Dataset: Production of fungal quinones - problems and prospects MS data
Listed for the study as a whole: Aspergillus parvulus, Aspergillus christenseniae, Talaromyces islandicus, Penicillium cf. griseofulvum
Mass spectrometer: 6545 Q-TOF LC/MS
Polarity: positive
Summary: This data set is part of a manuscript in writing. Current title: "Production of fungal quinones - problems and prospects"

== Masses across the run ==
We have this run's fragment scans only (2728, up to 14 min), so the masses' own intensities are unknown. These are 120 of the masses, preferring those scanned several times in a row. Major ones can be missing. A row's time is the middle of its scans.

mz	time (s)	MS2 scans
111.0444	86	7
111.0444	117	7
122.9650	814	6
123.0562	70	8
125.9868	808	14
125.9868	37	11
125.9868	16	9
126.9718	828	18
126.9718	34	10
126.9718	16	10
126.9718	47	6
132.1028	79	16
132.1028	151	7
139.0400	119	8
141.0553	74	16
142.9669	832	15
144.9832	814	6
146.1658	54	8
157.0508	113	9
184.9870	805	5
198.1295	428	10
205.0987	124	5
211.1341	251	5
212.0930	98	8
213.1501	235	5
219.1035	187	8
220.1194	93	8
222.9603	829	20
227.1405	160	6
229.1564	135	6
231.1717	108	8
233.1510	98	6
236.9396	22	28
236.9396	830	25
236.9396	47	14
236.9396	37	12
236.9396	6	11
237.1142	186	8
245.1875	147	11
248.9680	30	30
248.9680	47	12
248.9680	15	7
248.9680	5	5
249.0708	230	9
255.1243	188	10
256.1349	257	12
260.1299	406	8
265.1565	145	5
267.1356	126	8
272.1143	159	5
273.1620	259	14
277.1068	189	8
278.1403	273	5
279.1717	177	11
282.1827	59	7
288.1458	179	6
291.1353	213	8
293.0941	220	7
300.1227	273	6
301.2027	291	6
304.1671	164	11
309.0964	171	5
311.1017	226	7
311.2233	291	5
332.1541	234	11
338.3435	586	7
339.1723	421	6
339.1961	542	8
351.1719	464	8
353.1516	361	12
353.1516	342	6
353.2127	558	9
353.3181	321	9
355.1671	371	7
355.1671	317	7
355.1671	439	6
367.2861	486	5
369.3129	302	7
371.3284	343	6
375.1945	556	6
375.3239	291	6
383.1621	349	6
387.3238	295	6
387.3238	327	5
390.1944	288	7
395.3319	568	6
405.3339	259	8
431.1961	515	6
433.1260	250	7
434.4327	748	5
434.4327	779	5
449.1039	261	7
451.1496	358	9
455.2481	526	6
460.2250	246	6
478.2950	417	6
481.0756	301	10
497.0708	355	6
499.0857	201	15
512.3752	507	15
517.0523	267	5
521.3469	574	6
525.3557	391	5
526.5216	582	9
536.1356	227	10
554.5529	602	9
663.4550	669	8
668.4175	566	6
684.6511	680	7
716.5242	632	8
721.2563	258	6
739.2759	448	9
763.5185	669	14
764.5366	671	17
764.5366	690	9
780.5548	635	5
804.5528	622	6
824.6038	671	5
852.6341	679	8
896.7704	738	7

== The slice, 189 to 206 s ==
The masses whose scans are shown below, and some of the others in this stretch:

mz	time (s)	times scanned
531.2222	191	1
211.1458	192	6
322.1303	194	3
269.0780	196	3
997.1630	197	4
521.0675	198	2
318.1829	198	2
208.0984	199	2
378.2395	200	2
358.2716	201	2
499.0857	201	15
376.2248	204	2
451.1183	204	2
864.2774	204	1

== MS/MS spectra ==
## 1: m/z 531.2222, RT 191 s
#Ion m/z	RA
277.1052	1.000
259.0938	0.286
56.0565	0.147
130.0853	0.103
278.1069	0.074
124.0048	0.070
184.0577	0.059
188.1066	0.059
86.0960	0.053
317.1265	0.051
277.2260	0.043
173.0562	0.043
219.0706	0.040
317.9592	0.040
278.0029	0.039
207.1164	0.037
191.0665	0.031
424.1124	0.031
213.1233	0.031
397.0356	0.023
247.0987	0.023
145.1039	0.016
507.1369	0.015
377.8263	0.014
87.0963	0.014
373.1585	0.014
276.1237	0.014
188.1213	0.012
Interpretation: Ion formula probably C26H36NaO10+. This scan alone may not settle the call. Estimated probability 0.89.
Assigned peaks: 173.0562: C9H10NaO2+ | 259.0938: C13H16NaO4+

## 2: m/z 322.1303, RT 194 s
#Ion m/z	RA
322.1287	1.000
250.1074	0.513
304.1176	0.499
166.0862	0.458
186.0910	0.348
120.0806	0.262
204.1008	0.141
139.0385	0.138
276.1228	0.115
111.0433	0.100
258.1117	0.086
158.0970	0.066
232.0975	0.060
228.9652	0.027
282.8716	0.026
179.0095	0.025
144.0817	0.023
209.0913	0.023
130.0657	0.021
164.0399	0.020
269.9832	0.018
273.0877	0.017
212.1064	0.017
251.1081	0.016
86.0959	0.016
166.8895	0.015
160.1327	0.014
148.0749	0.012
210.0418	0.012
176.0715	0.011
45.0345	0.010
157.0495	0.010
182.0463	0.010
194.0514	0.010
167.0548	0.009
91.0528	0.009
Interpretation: Ion C16H20NO6+, likely [M+H]+ of C16H19NO6; structure open. Estimated probability 0.90. Class: Carboxylic acids and derivatives.
Assigned peaks: 111.0433: C6H7O2+ | 120.0806: C8H10N+ | 130.0657: C9H8N+ (C7H12O6 lost) | 139.0385: C7H7O3+ (C9H13NO3 lost) | 158.0970: C11H12N+ (C5H8O6 lost) | 166.0862: C9H12NO2+ (C7H8O4 lost) | 186.0910: C12H12NO+ (C4H8O5 lost) | 204.1008: C12H14NO2+ (C4H6O4 lost) | 232.0975: C13H14NO3+ (C3H6O3 lost) | 250.1074: C13H16NO4+ (C3H4O2 lost) | 258.1117: C15H16NO3+ (CH2O2 + H2O lost) | 276.1228: C15H18NO4+ (CH2O2 lost) | 304.1176: C16H18NO5+ (H2O lost) | 322.1287: C16H20NO6+ precursor

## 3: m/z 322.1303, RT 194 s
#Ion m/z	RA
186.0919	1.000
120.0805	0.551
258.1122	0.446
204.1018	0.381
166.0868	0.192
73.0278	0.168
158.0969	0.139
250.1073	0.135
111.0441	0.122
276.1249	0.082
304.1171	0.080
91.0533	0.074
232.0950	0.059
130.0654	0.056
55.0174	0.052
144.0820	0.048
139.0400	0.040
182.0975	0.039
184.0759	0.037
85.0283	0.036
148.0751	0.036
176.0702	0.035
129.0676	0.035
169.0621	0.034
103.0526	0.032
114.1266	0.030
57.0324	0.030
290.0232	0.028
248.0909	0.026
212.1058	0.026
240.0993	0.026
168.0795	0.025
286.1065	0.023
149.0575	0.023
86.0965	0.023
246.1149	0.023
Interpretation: Ion C16H20NO6+, likely [M+H]+ of C16H19NO6; structure open. Estimated probability 0.93. Class: Carboxylic acids and derivatives.
Assigned peaks: 55.0174: C3H3O+ | 73.0278: C3H5O2+ | 91.0533: C7H7+ | 111.0441: C6H7O2+ | 120.0805: C8H10N+ | 130.0654: C9H8N+ (C7H12O6 lost) | 158.0969: C11H12N+ (C5H8O6 lost) | 166.0868: C9H12NO2+ (C7H8O4 lost) | 186.0919: C12H12NO+ (C4H8O5 lost) | 204.1018: C12H14NO2+ (C4H6O4 lost) | 232.0950: C13H14NO3+ (C3H6O3 lost) | 250.1073: C13H16NO4+ (C3H4O2 lost) | 258.1122: C15H16NO3+ (CH2O2 + H2O lost) | 304.1171: C16H18NO5+ (H2O lost)

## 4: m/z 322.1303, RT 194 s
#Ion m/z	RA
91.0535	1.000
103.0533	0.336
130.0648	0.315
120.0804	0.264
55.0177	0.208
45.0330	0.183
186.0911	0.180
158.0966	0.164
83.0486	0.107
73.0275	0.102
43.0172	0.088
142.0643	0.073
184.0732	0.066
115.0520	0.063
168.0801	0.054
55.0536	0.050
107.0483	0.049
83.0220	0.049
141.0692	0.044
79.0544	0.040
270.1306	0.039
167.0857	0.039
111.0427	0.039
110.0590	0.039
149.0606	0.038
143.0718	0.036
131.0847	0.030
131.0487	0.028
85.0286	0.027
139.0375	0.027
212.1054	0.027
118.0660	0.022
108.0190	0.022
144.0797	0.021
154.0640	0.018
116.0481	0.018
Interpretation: Ion C16H20NO6+, likely [M+H]+ of C16H19NO6; structure open. Estimated probability 0.90.
Assigned peaks: 43.0172: C2H3O+ | 45.0330: C2H5O+ | 55.0177: C3H3O+ | 55.0536: C4H7+ | 73.0275: C3H5O2+ | 83.0486: C5H7O+ | 91.0535: C7H7+ | 103.0533: C8H7+ | 107.0483: C7H7O+ | 120.0804: C8H10N+ | 130.0648: C9H8N+ (C7H12O6 lost) | 141.0692: C11H9+ (C5H11NO6 lost) | 142.0643: C10H8N+ (C6H12O6 lost) | 158.0966: C11H12N+ (C5H8O6 lost) | 168.0801: C12H10N+ (C4H10O6 lost) | 186.0911: C12H12NO+ (C4H8O5 lost)

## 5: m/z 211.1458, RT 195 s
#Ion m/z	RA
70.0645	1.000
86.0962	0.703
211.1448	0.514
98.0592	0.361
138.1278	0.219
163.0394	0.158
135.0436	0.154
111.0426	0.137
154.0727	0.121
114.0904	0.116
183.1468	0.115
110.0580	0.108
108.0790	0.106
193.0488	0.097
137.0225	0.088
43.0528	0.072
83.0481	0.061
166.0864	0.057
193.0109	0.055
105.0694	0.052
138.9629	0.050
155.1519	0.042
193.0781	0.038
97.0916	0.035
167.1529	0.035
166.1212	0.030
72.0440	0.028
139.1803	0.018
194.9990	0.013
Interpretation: Level 3: C11H18N2O2 | [M+H]+ | Cyclo(proline-leucine) or isomer | CC(C)CC1NC(=O)C2CCCN2C1=O. Class: Organic acids and derivatives > Carboxylic acids and derivatives.
Assigned peaks: 70.0645: C4H8N+ (C7H11NO2 lost) | 72.0440: C3H6NO+ (C8H13NO lost) | 86.0962: C5H12N+ (C6H7NO2 lost) | 98.0592: C5H8NO+ (C6H11NO lost) | 114.0904: C6H12NO+ (C5H7NO lost) | 138.1278: C9H16N+ (C2H3NO2 lost) | 154.0727: C7H10N2O2+• | 167.1529: C10H19N2+ (CO2 lost) | 211.1448: C11H19N2O2+ precursor

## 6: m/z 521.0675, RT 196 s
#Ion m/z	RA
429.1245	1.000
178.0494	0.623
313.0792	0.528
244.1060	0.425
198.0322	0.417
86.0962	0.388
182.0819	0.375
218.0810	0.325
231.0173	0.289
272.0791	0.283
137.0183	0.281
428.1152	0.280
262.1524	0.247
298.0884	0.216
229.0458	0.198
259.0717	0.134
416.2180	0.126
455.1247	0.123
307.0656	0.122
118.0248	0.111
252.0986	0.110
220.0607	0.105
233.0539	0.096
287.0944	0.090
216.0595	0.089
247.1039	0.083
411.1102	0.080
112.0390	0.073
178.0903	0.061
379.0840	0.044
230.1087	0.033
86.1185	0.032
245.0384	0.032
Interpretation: Fragments with one fitting formula: 112.0390 C5H6NO2+, 86.0962 C5H12N+. Commonly read as 86.0962 (leucine or isoleucine immonium), though other structures fit. Formula: undetermined. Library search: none.

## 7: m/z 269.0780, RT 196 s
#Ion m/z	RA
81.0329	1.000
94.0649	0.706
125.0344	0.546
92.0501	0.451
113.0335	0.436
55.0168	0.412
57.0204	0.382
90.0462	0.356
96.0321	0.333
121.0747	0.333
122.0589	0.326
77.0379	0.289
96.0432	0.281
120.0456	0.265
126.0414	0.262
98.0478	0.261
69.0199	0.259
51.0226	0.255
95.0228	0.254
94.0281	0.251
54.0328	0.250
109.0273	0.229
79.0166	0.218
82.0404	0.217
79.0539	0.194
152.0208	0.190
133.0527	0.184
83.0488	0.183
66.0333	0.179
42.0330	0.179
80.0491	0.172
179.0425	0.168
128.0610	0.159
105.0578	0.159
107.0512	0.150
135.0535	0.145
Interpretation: Formula candidates: C11H13N2O6+ 0.72. The first would be C11H12N2O6 as [M+H]+. If C11H13N2O6+: fragments: 125.0344 C5H5N2O2+, 122.0589 C7H8NO+, 121.0747 C7H9N2+, 113.0335 C4H5N2O2+, 109.0273 C6H5O2+, 96.0432 C5H6NO+, 95.0228 C4H3N2O+, 94.0649 C6H8N+, 94.0281 C5H4NO+, 92.0501 C6H6N+, 83.0488 C5H7O+, 81.0329 C5H5O+, 80.0491 C5H6N+, 79.0539 C6H7+, 77.0379 C6H5+, 66.0333 C4H4N+, 55.0168 C3H3O+, 54.0328 C3H4N+, 51.0226 C4H3+, 42.0330 C2H4N+. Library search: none.

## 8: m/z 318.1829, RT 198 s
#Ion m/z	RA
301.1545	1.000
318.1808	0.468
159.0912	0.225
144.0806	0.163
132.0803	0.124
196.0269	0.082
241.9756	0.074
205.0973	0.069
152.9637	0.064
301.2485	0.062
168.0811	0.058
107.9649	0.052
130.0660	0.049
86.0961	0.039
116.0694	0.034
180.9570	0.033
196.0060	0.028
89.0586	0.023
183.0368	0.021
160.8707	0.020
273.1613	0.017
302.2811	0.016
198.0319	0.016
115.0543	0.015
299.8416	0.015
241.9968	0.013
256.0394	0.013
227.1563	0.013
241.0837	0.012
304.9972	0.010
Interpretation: Ion C17H24N3O3+, likely [M+H]+ of C17H23N3O3; structure open. Estimated probability 0.96. Class: Carboxylic acids and derivatives.
Candidates for C17H23N3O3 [M+H]+, with the chance of each: tryptophylisoleucine, CCC(C)C(NC(=O)C(N)Cc1c[nH]c2ccccc12)C(=O)O: 14% | CC(C)CC(NC(=O)C(N)Cc1c[nH]c2ccccc12)C(=O)O: 12% | not listed: 74%
Assigned peaks: 132.0803: C9H10N+ (C8H14N2O3 lost) | 144.0806: C10H10N+ (C7H14N2O3 lost) | 159.0912: C10H11N2+ (C7H13NO3 lost) | 168.0811: C12H10N+ (C5H14N2O3 lost) | 205.0973: C11H13N2O2+ (C6H11NO lost) | 301.1545: C17H21N2O3+ (NH3 lost) | 318.1808: C17H24N3O3+ precursor

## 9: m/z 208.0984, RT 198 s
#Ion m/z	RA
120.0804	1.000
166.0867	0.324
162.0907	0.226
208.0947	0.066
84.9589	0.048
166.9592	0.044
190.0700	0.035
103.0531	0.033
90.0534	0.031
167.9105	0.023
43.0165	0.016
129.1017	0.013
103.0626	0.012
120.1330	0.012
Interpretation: Best structure, with high confidence: N-acetylphenylalanine, CC(=O)NC(Cc1ccccc1)C(=O)O (C11H13NO3, [M+H]+). Estimated probability 0.91. Class: Carboxylic acids and derivatives.
Candidates for C11H13NO3 [M+H]+, with the chance of each: N-acetylphenylalanine, CC(=O)NC(Cc1ccccc1)C(=O)O: 91% | not listed: 9%
Assigned peaks: 120.0804: C8H10N+ phenylalanine immonium | 162.0907: C10H12NO+ (CH2O2 lost) | 166.0867: C9H12NO2+ (C2H2O lost) | 208.0947: C11H14NO3+ precursor

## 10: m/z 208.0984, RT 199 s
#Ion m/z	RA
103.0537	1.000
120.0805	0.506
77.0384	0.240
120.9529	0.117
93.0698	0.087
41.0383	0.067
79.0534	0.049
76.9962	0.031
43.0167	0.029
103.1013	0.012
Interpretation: Putatively N-acetylphenylalanine (C11H13NO3, [M+H]+): CC(=O)NC(Cc1ccccc1)C(=O)O Isomers are not excluded. Belongs to Organic acids and derivatives > Carboxylic acids and derivatives.
Assigned peaks: 77.0384: C6H5+ phenyl | 79.0534: C6H7+ (C5H7NO3 lost) | 93.0698: C7H9+ (C4H5NO3 lost) | 103.0537: C8H7+ (C3H7NO3 lost) | 120.0805: C8H10N+ phenylalanine immonium

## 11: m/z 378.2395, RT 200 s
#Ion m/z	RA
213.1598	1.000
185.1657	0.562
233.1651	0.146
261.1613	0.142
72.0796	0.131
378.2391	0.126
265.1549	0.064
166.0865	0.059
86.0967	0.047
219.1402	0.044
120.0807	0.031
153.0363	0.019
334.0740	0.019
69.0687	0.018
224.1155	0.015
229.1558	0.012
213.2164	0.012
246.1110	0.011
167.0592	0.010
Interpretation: Ion C20H32N3O4+, likely [M+H]+ of C20H31N3O4; structure open. Estimated probability 0.93. Class: Polypeptides. This scan alone may not settle the call.
Candidates for C20H31N3O4 [M+H]+, with the chance of each: Ile-Val-Phe, CCC(C)C(N)C(=O)NC(C(=O)NC(Cc1ccccc1)C(=O)O)C(C)C: 23% | not listed: 77%
Assigned peaks: 86.0967: C5H12N+ | 166.0865: C9H12NO2+ | 213.1598: C11H21N2O2+ (C9H11NO2 lost) | 233.1651: C14H21N2O+ (C6H11NO3 lost) | 265.1549: C14H21N2O3+ (C6H11NO lost) | 378.2391: C20H32N3O4+ precursor

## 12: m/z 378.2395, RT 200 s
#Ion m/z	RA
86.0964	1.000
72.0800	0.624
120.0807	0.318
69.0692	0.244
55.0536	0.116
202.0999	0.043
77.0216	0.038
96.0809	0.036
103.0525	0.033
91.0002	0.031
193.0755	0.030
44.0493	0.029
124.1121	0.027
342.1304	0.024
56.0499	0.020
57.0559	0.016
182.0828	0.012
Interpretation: Ion C20H32N3O4+, likely [M+H]+ of C20H31N3O4; structure open. Estimated probability 0.99. Class: Polypeptides.
Candidates for C20H31N3O4 [M+H]+, with the chance of each: Ile-Val-Phe, CCC(C)C(N)C(=O)NC(C(=O)NC(Cc1ccccc1)C(=O)O)C(C)C: 25% | not listed: 75%
Assigned peaks: 55.0536: C4H7+ | 69.0692: C5H9+ | 72.0800: C4H10N+ | 86.0964: C5H12N+ | 120.0807: C8H10N+

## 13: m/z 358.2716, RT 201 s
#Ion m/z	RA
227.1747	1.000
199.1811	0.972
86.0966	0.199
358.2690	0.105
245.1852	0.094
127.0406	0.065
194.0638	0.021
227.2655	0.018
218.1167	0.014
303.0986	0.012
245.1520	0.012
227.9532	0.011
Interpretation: Ion C18H36N3O4+, likely [M+H]+ of C18H35N3O4; structure open. Estimated probability 0.96.
Candidates for C18H35N3O4 [M+H]+, with the chance of each: Leu-leu-leu, CC(C)CC(N)C(=O)NC(CC(C)C)C(=O)NC(CC(C)C)C(=O)O: 17% | Ile-Ile-Ile, CCC(C)C(N)C(=O)NC(C(=O)NC(C(=O)O)C(C)CC)C(C)CC: 3% | not listed: 80%
Assigned peaks: 86.0966: C5H12N+ | 199.1811: C11H23N2O+ (C7H13NO3 lost) | 227.1747: C12H23N2O2+ (C6H13NO2 lost) | 245.1852: C12H25N2O3+ (C6H11NO lost) | 358.2690: C18H36N3O4+ precursor

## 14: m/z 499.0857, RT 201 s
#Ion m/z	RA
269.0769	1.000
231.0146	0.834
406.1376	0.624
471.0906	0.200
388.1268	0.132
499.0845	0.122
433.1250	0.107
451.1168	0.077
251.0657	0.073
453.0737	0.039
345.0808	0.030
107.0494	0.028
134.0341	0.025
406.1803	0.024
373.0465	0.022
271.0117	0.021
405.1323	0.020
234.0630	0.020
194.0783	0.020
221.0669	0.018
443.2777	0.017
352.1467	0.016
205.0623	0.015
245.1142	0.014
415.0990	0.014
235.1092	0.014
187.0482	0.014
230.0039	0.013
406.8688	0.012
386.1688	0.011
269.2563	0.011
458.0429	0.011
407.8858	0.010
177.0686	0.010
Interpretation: Ion formula probably C20H23N2O9S2+. Estimated probability 0.66.
Candidates for C20H22N2O9S2 [M+H]+, with the chance of each: Pretrichodermamide A, COc1ccc(C2SSC34CC5(O)C(O)C=CC(O)C5ON3C(=O)C2NC4=O)c(O)c1OC: 45% | not listed: 55%
Assigned peaks: 231.0146: C9H11O3S2+ | 388.1268: C19H20N2O7+• | 406.1376: C19H22N2O8+• | 433.1250: C20H21N2O9+ (H2S2 lost) | 451.1168: C20H23N2O8S+ (OS lost) | 499.0845: C20H23N2O9S2+ precursor

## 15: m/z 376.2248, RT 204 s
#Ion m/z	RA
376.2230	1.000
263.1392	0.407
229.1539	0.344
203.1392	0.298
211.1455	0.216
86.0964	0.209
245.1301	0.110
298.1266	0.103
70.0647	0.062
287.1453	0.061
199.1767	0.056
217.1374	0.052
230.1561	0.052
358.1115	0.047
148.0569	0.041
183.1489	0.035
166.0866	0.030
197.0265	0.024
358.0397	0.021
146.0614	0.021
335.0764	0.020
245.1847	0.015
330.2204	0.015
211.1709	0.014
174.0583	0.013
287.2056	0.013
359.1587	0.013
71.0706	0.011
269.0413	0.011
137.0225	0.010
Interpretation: Ion C20H30N3O4+, likely [M+H]+ of C20H29N3O4; structure open. Estimated probability 0.80.
Candidates for C20H29N3O4 [M+H]+, with the chance of each: Ile-Pro-Phe, CCC(C)C(N)C(=O)N1CCCC1C(=O)NC(Cc1ccccc1)C(=O)O: 22% | Leu-Pro-Phe, CC(C)CC(N)C(=O)N1CCCC1C(=O)NC(Cc1ccccc1)C(=O)O: 19% | Phe-Pro-Ile, CCC(C)C(NC(=O)C1CCCN1C(=O)C(N)Cc1ccccc1)C(=O)O: 8% | not listed: 51%
Assigned peaks: 70.0647: C4H8N+ | 86.0964: C5H12N+ | 166.0866: C9H12NO2+ | 183.1489: C10H19N2O+ (C10H11NO3 lost) | 203.1392: C9H19N2O3+ (C11H11NO lost) | 229.1539: C11H21N2O3+ (C9H9NO lost) | 263.1392: C14H19N2O3+ (C6H11NO lost) | 376.2230: C20H30N3O4+ precursor

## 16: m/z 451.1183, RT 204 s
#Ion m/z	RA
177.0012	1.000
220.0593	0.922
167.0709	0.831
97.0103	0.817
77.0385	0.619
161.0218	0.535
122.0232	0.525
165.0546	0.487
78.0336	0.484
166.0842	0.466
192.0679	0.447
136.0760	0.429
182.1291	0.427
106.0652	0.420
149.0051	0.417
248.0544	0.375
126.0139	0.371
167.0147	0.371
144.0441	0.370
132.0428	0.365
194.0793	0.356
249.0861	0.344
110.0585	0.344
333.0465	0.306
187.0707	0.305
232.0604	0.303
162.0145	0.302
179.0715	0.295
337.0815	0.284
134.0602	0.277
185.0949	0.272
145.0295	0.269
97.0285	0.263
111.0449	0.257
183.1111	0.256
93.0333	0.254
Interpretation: Fragments with one fitting formula: 136.0760 C8H10NO+, 106.0652 C7H8N+, 97.0285 C5H5O2+, 93.0333 C6H5O+, 78.0336 C5H4N+, 77.0385 C6H5+. Commonly read as 136.0760 (tyrosine immonium), though other structures fit. Formula: undetermined. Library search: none.

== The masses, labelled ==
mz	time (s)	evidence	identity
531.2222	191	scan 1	tentatively C26H36NaO10+
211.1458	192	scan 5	tentatively Cyclo(proline-leucine) or an isomer, C11H18N2O2 [M+H]+
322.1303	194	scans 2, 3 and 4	probably C16H19NO6 [M+H]+
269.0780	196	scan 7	unassigned
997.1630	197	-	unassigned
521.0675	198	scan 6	unassigned
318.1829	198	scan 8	probably C17H23N3O3 [M+H]+
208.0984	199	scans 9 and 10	N-acetylphenylalanine, C11H13NO3 [M+H]+
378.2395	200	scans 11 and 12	probably C20H31N3O4 [M+H]+
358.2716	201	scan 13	probably C18H35N3O4 [M+H]+
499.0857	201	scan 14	tentatively C20H23N2O9S2+
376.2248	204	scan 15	probably C20H29N3O4 [M+H]+
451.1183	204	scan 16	unassigned
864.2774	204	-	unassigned